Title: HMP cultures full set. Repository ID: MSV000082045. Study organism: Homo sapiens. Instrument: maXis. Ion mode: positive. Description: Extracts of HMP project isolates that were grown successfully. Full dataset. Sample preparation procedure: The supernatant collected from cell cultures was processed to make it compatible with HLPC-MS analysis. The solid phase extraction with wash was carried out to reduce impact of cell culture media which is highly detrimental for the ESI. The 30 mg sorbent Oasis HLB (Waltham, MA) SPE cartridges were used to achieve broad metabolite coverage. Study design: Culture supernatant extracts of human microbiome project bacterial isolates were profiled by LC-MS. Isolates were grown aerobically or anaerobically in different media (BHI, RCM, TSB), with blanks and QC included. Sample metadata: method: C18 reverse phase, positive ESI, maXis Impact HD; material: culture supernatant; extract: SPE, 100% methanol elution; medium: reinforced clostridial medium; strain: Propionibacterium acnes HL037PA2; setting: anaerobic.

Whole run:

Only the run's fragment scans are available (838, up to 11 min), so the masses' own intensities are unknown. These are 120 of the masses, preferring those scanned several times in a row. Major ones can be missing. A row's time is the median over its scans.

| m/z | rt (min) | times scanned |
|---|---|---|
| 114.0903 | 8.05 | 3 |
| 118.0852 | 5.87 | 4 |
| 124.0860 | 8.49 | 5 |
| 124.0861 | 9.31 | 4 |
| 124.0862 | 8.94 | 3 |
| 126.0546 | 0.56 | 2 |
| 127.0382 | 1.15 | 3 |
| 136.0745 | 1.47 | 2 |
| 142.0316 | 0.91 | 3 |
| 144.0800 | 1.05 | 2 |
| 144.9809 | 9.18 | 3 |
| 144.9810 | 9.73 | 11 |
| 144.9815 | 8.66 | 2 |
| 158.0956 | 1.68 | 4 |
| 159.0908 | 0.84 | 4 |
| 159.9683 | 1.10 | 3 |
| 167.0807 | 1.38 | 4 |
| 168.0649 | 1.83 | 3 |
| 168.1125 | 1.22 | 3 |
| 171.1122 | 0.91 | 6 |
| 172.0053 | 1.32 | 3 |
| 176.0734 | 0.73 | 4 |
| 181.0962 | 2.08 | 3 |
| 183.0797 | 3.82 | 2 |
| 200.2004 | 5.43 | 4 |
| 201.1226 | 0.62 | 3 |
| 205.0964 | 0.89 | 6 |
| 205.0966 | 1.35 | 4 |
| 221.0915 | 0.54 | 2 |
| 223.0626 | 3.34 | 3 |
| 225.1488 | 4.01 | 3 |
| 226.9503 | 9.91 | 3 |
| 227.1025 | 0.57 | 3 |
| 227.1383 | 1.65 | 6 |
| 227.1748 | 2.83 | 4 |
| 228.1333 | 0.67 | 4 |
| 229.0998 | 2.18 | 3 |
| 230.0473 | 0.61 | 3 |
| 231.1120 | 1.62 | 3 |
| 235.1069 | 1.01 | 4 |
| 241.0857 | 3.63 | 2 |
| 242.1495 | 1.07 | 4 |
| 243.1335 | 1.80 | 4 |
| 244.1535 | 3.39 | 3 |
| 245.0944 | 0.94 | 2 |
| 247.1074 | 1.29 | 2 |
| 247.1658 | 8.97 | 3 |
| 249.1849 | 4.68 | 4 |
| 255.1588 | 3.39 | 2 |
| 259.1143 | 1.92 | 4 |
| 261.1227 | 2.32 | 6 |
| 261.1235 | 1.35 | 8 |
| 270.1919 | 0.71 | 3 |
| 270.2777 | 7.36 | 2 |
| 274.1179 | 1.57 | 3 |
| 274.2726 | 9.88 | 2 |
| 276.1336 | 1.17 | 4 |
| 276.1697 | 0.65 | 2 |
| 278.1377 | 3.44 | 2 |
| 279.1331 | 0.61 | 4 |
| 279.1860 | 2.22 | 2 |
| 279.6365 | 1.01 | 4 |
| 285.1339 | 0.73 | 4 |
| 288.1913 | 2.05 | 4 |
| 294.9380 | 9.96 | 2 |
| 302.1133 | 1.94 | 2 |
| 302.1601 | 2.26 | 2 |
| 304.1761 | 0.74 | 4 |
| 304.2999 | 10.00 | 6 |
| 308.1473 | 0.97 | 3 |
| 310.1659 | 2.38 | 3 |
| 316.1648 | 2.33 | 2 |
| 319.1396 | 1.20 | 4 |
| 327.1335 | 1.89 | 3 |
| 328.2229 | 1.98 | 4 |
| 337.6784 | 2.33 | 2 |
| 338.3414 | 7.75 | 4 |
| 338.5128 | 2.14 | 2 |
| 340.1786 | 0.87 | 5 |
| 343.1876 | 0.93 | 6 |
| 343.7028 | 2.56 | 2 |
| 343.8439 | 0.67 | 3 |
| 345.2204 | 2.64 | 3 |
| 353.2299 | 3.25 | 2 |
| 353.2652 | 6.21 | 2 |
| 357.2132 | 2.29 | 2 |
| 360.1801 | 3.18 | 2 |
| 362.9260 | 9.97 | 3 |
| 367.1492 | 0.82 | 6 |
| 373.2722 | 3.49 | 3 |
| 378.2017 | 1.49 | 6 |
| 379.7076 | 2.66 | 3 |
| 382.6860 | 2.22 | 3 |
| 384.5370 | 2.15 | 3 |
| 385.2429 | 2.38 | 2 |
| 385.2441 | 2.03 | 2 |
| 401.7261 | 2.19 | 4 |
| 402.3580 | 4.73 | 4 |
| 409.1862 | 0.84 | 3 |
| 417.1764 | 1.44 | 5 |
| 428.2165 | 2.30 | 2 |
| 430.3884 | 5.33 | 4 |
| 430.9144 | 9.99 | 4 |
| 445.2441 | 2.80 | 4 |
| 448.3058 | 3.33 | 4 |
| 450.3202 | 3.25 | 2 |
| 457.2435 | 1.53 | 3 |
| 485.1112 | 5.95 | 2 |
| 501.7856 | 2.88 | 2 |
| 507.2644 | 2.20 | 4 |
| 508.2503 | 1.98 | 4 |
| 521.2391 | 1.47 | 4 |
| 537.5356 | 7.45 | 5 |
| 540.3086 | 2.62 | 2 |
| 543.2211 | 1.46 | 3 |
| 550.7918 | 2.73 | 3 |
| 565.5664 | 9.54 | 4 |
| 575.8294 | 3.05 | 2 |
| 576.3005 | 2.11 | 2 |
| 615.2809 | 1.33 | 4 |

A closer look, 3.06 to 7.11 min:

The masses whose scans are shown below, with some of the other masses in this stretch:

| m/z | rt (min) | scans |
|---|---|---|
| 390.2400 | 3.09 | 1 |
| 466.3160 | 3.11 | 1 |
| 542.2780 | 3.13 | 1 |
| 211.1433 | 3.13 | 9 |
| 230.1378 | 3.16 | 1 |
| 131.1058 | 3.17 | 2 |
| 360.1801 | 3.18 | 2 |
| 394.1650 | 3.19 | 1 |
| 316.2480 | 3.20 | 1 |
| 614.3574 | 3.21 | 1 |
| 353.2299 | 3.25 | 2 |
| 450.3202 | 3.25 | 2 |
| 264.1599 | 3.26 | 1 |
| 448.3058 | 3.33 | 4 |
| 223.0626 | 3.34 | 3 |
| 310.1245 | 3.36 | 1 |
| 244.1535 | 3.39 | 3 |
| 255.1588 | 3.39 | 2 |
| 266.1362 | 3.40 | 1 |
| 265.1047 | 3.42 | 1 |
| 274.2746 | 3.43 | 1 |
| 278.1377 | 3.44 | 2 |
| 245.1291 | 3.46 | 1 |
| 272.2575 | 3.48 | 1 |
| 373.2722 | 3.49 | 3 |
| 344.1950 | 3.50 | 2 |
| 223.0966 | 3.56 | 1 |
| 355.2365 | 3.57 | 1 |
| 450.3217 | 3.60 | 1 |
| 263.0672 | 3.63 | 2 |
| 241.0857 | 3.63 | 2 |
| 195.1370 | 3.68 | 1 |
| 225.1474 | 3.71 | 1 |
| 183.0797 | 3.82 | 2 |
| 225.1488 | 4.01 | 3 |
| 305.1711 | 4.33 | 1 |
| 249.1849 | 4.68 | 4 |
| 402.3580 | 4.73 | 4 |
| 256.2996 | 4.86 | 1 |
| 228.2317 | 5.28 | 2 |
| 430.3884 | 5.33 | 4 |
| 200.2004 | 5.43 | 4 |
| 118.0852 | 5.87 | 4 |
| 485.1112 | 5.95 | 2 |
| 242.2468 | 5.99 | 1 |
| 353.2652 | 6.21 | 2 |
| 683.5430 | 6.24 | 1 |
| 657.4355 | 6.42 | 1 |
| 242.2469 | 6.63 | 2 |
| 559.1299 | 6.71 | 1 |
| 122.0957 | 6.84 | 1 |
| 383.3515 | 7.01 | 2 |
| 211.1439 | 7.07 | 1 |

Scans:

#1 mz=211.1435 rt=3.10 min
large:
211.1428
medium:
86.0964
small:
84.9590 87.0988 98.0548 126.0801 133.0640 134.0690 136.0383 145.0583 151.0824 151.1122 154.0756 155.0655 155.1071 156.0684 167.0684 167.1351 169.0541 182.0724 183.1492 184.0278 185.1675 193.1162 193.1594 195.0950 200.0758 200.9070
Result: Ion C11H19N2O2+, likely [M+H]+ of C11H18N2O2; structure open.

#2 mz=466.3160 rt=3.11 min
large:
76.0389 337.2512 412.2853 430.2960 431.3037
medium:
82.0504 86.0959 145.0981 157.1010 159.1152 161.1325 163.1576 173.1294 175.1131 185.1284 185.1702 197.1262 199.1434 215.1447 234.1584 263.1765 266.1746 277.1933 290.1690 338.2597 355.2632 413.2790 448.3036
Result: Tentatively glycohyocholic acid, CC(CCC(=O)NCC(=O)O)C1CCC2C3C(O)C(O)C4CC(O)CCC4(C)C3CCC12C or a related isomer (C26H43NO6, [M+H]+). Confidence 0.55. Likely class: Steroids and steroid derivatives.
Fragment ions:
76.0389 C2H6NO2+
86.0959 C5H12N+
157.1010 C12H13+
159.1152 C12H15+
161.1325 C12H17+
266.1746 C15H24NO3+
337.2512 C24H33O+
355.2632 C24H35O2+
412.2853 C26H38NO3+
430.2960 C26H40NO4+
431.3037 C26H41NO4+•
448.3036 C26H42NO5+

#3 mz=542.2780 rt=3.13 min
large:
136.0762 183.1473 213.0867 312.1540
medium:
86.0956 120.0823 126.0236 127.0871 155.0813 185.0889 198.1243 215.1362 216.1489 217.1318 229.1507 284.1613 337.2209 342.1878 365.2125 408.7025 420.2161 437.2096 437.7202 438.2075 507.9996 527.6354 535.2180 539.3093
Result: Small ions: 136.0762 C8H10NO+, 127.0871 C6H11N2O+, 86.0956 C5H12N+. Commonly read as 136.0762 (tyrosine immonium), 86.0956 (leucine or isoleucine immonium), though other structures fit.

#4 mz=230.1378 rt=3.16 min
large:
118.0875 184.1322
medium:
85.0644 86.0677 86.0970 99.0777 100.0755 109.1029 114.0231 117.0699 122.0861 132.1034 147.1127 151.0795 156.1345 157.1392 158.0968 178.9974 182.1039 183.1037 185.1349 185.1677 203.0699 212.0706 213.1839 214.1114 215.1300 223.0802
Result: Ion C11H20NO4+, likely [M+H]+ of C11H19NO4; structure open. Confidence 0.84. Likely class: Carboxylic acids and derivatives.
Fragment ions:
85.0644 C5H9O+
86.0970 C5H12N+
100.0755 C5H10NO+
117.0699 C9H9+
158.0968 C11H12N+
184.1322 C10H18NO2+

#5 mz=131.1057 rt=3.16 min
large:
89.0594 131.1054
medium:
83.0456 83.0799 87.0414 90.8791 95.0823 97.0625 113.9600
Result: Ion C7H15O2+, likely [M+H]+ of C7H14O2; structure open. This scan alone may not settle the call. Confidence 0.89.
Possible structures for C7H14O2 [M+H]+ (probability):
Heptanoate, CCCCCCC(=O)O, p=0.29
2-methylhexanoic acid, CCCCC(C)C(=O)O, p=0.04
5-methylhexanoic acid, CC(C)CCCC(=O)O, p=0.04
CCCC(C)CC(=O)O, p=0.04
Methyl hexanoate, CCCCCC(=O)OC, p=0.03
something else, p=0.56

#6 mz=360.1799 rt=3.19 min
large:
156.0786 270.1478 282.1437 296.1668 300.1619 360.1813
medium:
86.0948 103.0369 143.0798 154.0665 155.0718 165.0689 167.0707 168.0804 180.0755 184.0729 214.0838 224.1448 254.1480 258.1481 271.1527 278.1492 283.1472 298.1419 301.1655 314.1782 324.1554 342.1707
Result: Ion C20H26NO5+, likely [M+H]+ of C20H25NO5; structure open. Confidence 0.84.
Fragment ions:
155.0718 C11H9N+•
165.0689 C13H9+
167.0707 C9H11O3+
168.0804 C12H10N+
214.0838 C10H14O5+•
258.1481 C16H20NO2+
270.1478 C17H20NO2+
278.1492 C16H22O4+•
282.1437 C15H22O5+•
298.1419 C18H20NO3+
342.1707 C20H24NO4+
360.1813 precursor

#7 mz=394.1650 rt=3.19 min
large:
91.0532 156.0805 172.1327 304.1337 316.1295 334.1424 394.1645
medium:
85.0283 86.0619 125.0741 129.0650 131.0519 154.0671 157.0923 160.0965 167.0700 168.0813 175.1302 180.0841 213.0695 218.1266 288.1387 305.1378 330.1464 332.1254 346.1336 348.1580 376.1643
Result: Ion formula probably C23H24NO5+. Confidence 0.62.
Fragment ions:
85.0283 C4H5O2+
91.0532 C7H7+
156.0805 C11H10N+
160.0965 C7H14NO3+
167.0700 C9H11O3+
168.0813 C12H10N+
213.0695 C17H9+
288.1387 C20H18NO+
304.1337 C20H18NO2+
316.1295 C18H20O5+•
330.1464 C22H20NO2+
332.1254 C21H18NO3+
334.1424 C21H20NO3+
348.1580 C22H22NO3+
394.1645 precursor

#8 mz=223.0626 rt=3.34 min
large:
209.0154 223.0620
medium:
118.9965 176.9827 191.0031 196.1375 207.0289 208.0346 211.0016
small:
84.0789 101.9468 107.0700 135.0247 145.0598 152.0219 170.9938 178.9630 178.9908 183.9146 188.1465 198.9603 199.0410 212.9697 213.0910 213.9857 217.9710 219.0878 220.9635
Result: Reads as siloxane background ion. This scan alone may not settle the call. Confidence 0.93.

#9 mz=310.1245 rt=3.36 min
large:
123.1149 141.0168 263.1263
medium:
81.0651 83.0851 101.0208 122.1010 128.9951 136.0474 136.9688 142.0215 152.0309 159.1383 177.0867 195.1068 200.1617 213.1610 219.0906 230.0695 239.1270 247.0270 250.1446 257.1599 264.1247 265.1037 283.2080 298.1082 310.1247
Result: Precursor loses CH3NO to 265.1037. Small ions: 159.1383 C9H19O2+, 83.0851 C6H11+.

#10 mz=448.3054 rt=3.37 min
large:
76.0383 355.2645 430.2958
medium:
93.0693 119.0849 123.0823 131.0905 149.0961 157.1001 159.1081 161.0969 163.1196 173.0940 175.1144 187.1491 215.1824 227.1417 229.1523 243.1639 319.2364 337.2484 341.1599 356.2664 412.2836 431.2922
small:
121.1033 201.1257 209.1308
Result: The ion is C26H42NO5+. This scan alone may not settle the call. Confidence 0.97.
Fragment ions:
76.0383 C2H6NO2+
93.0693 C7H9+
119.0849 C9H11+
149.0961 C10H13O+
157.1001 C12H13+
201.1257 C14H17O+
209.1308 C16H17+
227.1417 C16H19O+
355.2645 C24H35O2+
412.2836 C26H38NO3+
430.2958 C26H40NO4+

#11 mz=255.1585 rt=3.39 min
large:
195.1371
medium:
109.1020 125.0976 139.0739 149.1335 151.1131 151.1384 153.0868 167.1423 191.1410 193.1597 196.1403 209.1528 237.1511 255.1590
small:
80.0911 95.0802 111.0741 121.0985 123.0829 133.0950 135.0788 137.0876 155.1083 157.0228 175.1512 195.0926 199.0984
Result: Ion C14H23O4+, likely [M+H]+ of C14H22O4; structure open. Confidence 0.73.
Fragment ions:
109.1020 C8H13+
135.0788 C9H11O+
139.0739 C8H11O2+
167.1423 C11H19O+
191.1410 C13H19O+
195.1371 C12H19O2+
209.1528 C13H21O2+
255.1590 precursor

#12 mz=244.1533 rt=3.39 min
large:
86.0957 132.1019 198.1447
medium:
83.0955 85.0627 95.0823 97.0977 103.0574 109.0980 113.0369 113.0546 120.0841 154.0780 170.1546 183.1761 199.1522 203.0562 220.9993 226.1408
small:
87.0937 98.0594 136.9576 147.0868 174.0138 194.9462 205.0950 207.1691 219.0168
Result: The ion is C12H22NO4+. Confidence 0.97. Likely class: Carboxylic acids and derivatives. This scan alone may not settle the call.
Fragment ions:
86.0957 C5H12N+
132.1019 C6H14NO2+
170.1546 C10H20NO+

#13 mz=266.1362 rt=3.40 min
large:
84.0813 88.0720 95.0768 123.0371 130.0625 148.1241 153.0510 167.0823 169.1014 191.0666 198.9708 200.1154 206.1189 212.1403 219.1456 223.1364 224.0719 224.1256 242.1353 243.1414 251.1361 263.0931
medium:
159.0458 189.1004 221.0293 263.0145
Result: Ion formula probably C12H21NNaO4+.

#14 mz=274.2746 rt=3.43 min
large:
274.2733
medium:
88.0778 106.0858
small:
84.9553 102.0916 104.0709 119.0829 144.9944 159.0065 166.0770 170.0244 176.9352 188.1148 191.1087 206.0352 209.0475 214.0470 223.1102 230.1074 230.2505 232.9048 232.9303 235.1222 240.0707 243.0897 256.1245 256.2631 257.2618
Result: Ion formula probably C16H36NO2+.

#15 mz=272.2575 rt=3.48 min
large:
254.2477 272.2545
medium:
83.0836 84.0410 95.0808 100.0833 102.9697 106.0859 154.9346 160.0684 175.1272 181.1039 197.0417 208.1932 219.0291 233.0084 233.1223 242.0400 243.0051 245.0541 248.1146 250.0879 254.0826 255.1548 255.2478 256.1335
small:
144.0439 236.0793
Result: Precursor loses H2O to 254.2477. Small ions: 106.0859 C4H12NO2+. Tentative formulas, best first: C16H34NO2+, score 0.23.

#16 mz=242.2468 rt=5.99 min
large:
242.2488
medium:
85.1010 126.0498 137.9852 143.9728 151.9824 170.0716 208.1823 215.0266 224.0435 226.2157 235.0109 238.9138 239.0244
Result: Ion formula probably C15H32NO+. This scan alone may not settle the call.

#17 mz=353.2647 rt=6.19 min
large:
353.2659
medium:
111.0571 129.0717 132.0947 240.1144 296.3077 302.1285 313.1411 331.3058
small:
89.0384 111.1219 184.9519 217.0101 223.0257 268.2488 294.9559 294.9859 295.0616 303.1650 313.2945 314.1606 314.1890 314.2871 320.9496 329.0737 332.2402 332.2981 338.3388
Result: Ion formula probably C19H38NaO4+. Another ion of the same compound would help confirm this.

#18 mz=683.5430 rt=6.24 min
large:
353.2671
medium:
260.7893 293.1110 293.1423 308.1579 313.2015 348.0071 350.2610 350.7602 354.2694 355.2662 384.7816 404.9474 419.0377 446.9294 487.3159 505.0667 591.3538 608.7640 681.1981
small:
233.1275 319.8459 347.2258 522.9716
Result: The ion is C38H76NaO8+. This scan alone may not settle the call. Confidence 0.97.
Fragment ions:
313.2015 C17H29O5+

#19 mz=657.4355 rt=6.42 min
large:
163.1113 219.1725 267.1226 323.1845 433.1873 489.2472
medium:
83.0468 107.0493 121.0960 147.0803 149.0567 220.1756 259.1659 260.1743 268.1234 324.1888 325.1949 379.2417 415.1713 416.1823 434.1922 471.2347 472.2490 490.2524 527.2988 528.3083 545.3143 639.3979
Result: Tentatively CC(C)(C)c1cc(CCC(=O)OCC(CO)(CO)COC(=O)CCc2cc(C(C)(C)C)c(O)c(C(C)(C)C)c2)cc(C(C)(C)C)c1O (C39H60O8, [M+H]+). Confidence 0.61.
Possible structures for C39H60O8 [M+H]+ (probability):
CC(C)(C)c1cc(CCC(=O)OCC(CO)(CO)COC(=O)CCc2cc(C(C)(C)C)c(O)c(C(C)(C)C)c2)cc(C(C)(C)C)c1O, p=0.61
CC(C)(C)c1cc(CCC(=O)OCC(C)(COC(=O)CCc2cc(C(C)(C)C)c(O)c(C(C)(C)C)c2)C(O)O)cc(C(C)(C)C)c1O, p=0.07
something else, p=0.32
Fragment ions:
107.0493 C7H7O+
147.0803 C10H11O+
163.1113 C11H15O+
219.1725 C15H23O+
267.1226 C14H19O5+
323.1845 C18H27O5+
415.1713 C23H27O7+
433.1873 C23H29O8+
471.2347 C27H35O7+
489.2472 C27H37O8+
527.2988 C31H43O7+
528.3083 C31H44O7+•

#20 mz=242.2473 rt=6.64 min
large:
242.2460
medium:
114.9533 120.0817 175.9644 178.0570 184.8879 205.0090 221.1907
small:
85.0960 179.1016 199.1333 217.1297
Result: Ion formula probably C15H32NO+. This scan alone may not settle the call.

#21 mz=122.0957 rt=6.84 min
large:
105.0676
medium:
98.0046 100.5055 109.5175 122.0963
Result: Ion formula probably C8H12N+. This scan alone may not settle the call.

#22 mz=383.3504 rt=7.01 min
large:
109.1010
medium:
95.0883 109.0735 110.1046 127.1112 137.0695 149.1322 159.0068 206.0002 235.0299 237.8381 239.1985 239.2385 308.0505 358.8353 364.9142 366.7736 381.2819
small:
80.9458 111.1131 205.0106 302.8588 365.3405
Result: Ion C24H47O3+, likely [M+H]+ of C24H46O3; structure open. Confidence 0.72.
Fragment ions:
109.1010 C8H13+
127.1112 C8H15O+
149.1322 C11H17+
239.1985 C15H27O2+

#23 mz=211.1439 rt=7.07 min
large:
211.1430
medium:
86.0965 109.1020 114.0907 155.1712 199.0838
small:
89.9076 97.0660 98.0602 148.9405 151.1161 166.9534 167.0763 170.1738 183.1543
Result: Ion C11H19N2O2+, likely [M+H]+ of C11H18N2O2; structure open.

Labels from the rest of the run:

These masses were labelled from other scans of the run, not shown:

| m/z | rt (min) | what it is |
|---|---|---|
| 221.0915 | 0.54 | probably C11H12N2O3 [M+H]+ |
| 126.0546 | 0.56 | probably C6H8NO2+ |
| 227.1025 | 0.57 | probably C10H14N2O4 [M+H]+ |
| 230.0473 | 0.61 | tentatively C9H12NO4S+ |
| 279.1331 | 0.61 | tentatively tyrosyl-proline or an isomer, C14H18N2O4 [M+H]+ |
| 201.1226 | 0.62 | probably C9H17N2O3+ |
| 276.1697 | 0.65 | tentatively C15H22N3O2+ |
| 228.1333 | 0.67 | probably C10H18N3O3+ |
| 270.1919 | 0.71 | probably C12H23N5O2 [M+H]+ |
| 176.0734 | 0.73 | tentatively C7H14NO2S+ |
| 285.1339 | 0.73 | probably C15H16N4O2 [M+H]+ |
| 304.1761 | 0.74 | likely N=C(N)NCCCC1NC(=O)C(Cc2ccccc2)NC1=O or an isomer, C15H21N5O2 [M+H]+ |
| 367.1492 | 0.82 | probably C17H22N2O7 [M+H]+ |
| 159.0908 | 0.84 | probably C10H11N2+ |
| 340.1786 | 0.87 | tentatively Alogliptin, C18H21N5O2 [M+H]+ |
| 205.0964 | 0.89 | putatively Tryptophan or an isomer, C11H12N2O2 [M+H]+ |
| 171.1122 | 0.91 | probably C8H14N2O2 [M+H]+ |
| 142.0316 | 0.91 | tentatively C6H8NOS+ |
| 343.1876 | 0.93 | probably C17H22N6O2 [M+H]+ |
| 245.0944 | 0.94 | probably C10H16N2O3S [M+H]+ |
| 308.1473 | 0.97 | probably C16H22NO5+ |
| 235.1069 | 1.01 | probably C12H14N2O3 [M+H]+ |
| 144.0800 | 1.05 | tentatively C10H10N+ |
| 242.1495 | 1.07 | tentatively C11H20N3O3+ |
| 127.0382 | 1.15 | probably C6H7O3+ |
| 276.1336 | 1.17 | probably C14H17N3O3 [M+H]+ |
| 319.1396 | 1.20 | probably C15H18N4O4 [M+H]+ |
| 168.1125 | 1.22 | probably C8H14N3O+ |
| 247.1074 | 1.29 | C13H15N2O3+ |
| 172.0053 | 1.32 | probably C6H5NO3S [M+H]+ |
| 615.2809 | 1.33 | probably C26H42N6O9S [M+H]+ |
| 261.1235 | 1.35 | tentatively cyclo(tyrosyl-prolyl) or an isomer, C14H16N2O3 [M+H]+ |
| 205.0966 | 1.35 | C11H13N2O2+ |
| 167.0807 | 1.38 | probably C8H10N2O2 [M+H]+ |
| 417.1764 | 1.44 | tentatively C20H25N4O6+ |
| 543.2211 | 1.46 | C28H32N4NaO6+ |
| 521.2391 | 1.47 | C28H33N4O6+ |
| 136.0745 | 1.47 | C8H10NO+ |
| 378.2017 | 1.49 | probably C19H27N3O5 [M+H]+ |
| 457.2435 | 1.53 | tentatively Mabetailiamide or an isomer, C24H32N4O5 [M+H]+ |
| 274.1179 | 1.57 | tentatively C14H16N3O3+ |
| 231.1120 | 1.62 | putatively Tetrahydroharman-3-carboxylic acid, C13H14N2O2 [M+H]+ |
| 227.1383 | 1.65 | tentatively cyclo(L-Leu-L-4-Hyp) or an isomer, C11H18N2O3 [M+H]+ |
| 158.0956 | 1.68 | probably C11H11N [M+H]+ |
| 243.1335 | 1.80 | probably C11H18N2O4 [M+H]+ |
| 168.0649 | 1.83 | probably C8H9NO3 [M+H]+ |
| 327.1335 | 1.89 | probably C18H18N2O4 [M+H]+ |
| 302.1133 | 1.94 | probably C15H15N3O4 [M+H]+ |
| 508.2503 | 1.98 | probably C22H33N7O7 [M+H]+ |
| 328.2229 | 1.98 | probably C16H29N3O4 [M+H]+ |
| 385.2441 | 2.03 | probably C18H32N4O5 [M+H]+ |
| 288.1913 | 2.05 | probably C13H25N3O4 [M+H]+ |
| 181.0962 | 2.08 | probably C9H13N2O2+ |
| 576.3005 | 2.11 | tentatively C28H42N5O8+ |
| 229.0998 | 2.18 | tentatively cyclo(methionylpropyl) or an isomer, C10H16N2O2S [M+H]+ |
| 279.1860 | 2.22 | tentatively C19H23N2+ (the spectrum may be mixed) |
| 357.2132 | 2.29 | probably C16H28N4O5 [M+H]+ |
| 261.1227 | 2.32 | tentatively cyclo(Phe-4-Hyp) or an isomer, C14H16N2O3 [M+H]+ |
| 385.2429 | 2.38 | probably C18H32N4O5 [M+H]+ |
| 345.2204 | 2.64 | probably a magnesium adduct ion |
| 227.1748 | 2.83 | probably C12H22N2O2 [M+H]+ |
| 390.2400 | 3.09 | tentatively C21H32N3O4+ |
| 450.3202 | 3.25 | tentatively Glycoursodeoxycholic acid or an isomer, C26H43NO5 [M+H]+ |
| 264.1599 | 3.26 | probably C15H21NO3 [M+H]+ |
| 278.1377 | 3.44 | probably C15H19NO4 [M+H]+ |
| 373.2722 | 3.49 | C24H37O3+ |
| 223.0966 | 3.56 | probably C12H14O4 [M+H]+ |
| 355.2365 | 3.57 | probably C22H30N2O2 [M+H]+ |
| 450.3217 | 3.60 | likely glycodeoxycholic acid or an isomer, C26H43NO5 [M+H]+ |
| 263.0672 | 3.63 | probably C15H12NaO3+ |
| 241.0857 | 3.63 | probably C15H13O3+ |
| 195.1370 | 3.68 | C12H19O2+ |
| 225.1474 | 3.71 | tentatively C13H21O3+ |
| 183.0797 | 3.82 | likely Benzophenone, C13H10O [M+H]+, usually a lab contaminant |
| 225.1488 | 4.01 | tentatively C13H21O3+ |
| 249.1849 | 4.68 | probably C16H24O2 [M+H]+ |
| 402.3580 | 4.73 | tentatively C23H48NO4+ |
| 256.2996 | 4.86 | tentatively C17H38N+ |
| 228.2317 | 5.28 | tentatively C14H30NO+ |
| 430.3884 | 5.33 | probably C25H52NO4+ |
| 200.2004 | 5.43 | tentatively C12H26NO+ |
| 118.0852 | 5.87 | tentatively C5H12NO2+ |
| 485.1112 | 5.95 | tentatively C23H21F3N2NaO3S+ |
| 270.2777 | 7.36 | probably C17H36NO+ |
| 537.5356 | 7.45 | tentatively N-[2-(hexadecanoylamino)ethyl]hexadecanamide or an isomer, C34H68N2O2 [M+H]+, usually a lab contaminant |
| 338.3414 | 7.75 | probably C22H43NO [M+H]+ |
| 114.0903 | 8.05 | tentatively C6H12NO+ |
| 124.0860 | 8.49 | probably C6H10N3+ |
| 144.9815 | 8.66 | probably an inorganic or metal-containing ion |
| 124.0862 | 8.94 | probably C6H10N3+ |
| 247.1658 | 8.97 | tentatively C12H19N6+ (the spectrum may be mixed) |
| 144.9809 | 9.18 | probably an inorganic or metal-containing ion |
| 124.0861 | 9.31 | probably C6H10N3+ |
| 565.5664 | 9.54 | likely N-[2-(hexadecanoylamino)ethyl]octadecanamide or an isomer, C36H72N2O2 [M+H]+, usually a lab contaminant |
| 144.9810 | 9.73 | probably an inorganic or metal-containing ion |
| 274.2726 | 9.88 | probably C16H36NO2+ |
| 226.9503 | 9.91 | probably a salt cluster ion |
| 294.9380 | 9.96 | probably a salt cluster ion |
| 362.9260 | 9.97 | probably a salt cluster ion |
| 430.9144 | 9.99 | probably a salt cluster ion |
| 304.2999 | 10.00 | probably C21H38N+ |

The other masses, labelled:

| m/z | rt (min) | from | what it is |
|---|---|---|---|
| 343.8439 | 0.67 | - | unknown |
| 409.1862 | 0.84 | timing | probably [2M+H]+ of the molecule that gives 205.0964 (putatively Tryptophan or an isomer) |
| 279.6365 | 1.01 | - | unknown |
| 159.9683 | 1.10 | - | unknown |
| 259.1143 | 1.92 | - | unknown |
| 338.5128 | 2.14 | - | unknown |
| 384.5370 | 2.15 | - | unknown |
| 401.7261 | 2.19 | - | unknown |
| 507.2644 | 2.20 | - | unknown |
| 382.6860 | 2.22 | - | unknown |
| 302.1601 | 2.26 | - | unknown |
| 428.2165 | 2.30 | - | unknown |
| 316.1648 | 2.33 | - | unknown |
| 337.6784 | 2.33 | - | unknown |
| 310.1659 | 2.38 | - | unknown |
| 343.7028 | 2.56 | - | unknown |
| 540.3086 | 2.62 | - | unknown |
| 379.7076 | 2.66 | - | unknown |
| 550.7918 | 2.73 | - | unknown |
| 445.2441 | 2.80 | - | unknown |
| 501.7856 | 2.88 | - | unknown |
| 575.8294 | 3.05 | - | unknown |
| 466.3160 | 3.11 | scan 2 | tentatively glycohyocholic acid or an isomer, C26H43NO6 [M+H]+ |
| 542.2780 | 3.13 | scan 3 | unknown |
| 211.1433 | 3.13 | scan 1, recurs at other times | probably C11H18N2O2 [M+H]+ (perhaps background, or a peak's tail) |
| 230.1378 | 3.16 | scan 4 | probably C11H19NO4 [M+H]+ |
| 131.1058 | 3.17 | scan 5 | probably C7H14O2 [M+H]+ |
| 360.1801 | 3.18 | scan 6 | probably C20H25NO5 [M+H]+ |
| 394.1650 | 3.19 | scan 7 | tentatively C23H24NO5+ |
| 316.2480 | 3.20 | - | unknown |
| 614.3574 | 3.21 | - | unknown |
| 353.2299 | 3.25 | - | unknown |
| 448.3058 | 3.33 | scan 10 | probably C26H42NO5+ |
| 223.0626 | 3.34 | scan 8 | probably a siloxane background ion |
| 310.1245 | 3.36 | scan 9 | unknown |
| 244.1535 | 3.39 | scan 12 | probably C12H22NO4+ |
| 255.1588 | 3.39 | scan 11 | probably C14H22O4 [M+H]+ |
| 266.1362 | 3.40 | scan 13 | tentatively C12H21NNaO4+ |
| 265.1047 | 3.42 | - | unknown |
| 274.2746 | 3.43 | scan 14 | tentatively C16H36NO2+ |
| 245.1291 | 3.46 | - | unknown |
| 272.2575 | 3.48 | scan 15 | unknown |
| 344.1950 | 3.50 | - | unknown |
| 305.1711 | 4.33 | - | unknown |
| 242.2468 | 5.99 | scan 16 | tentatively C15H32NO+ |
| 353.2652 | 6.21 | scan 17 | tentatively C19H38NaO4+ |
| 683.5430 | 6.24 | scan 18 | probably C38H76NaO8+ |
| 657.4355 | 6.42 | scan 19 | tentatively CC(C)(C)c1cc(CCC(=O)OCC(CO)(CO)COC(=O)CCc2cc(C(C)(C)C)c(O)c(C(C)(C)C)c2)cc(C(C)(C)C)c1O, C39H60O8 [M+H]+, usually a lab contaminant |
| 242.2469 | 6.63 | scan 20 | tentatively C15H32NO+ |
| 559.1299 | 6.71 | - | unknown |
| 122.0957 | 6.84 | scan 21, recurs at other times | tentatively C8H12N+ (perhaps background, or a peak's tail) |
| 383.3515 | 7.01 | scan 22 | probably C24H46O3 [M+H]+ |
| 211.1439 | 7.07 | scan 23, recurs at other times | probably C11H18N2O2 [M+H]+ (perhaps background, or a peak's tail) |

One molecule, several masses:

- At 0.89 min, 2 masses probably come from one molecule, putatively Tryptophan or an isomer (C11H12N2O2): 205.0964 [M+H]+ and 409.1862 [2M+H]+.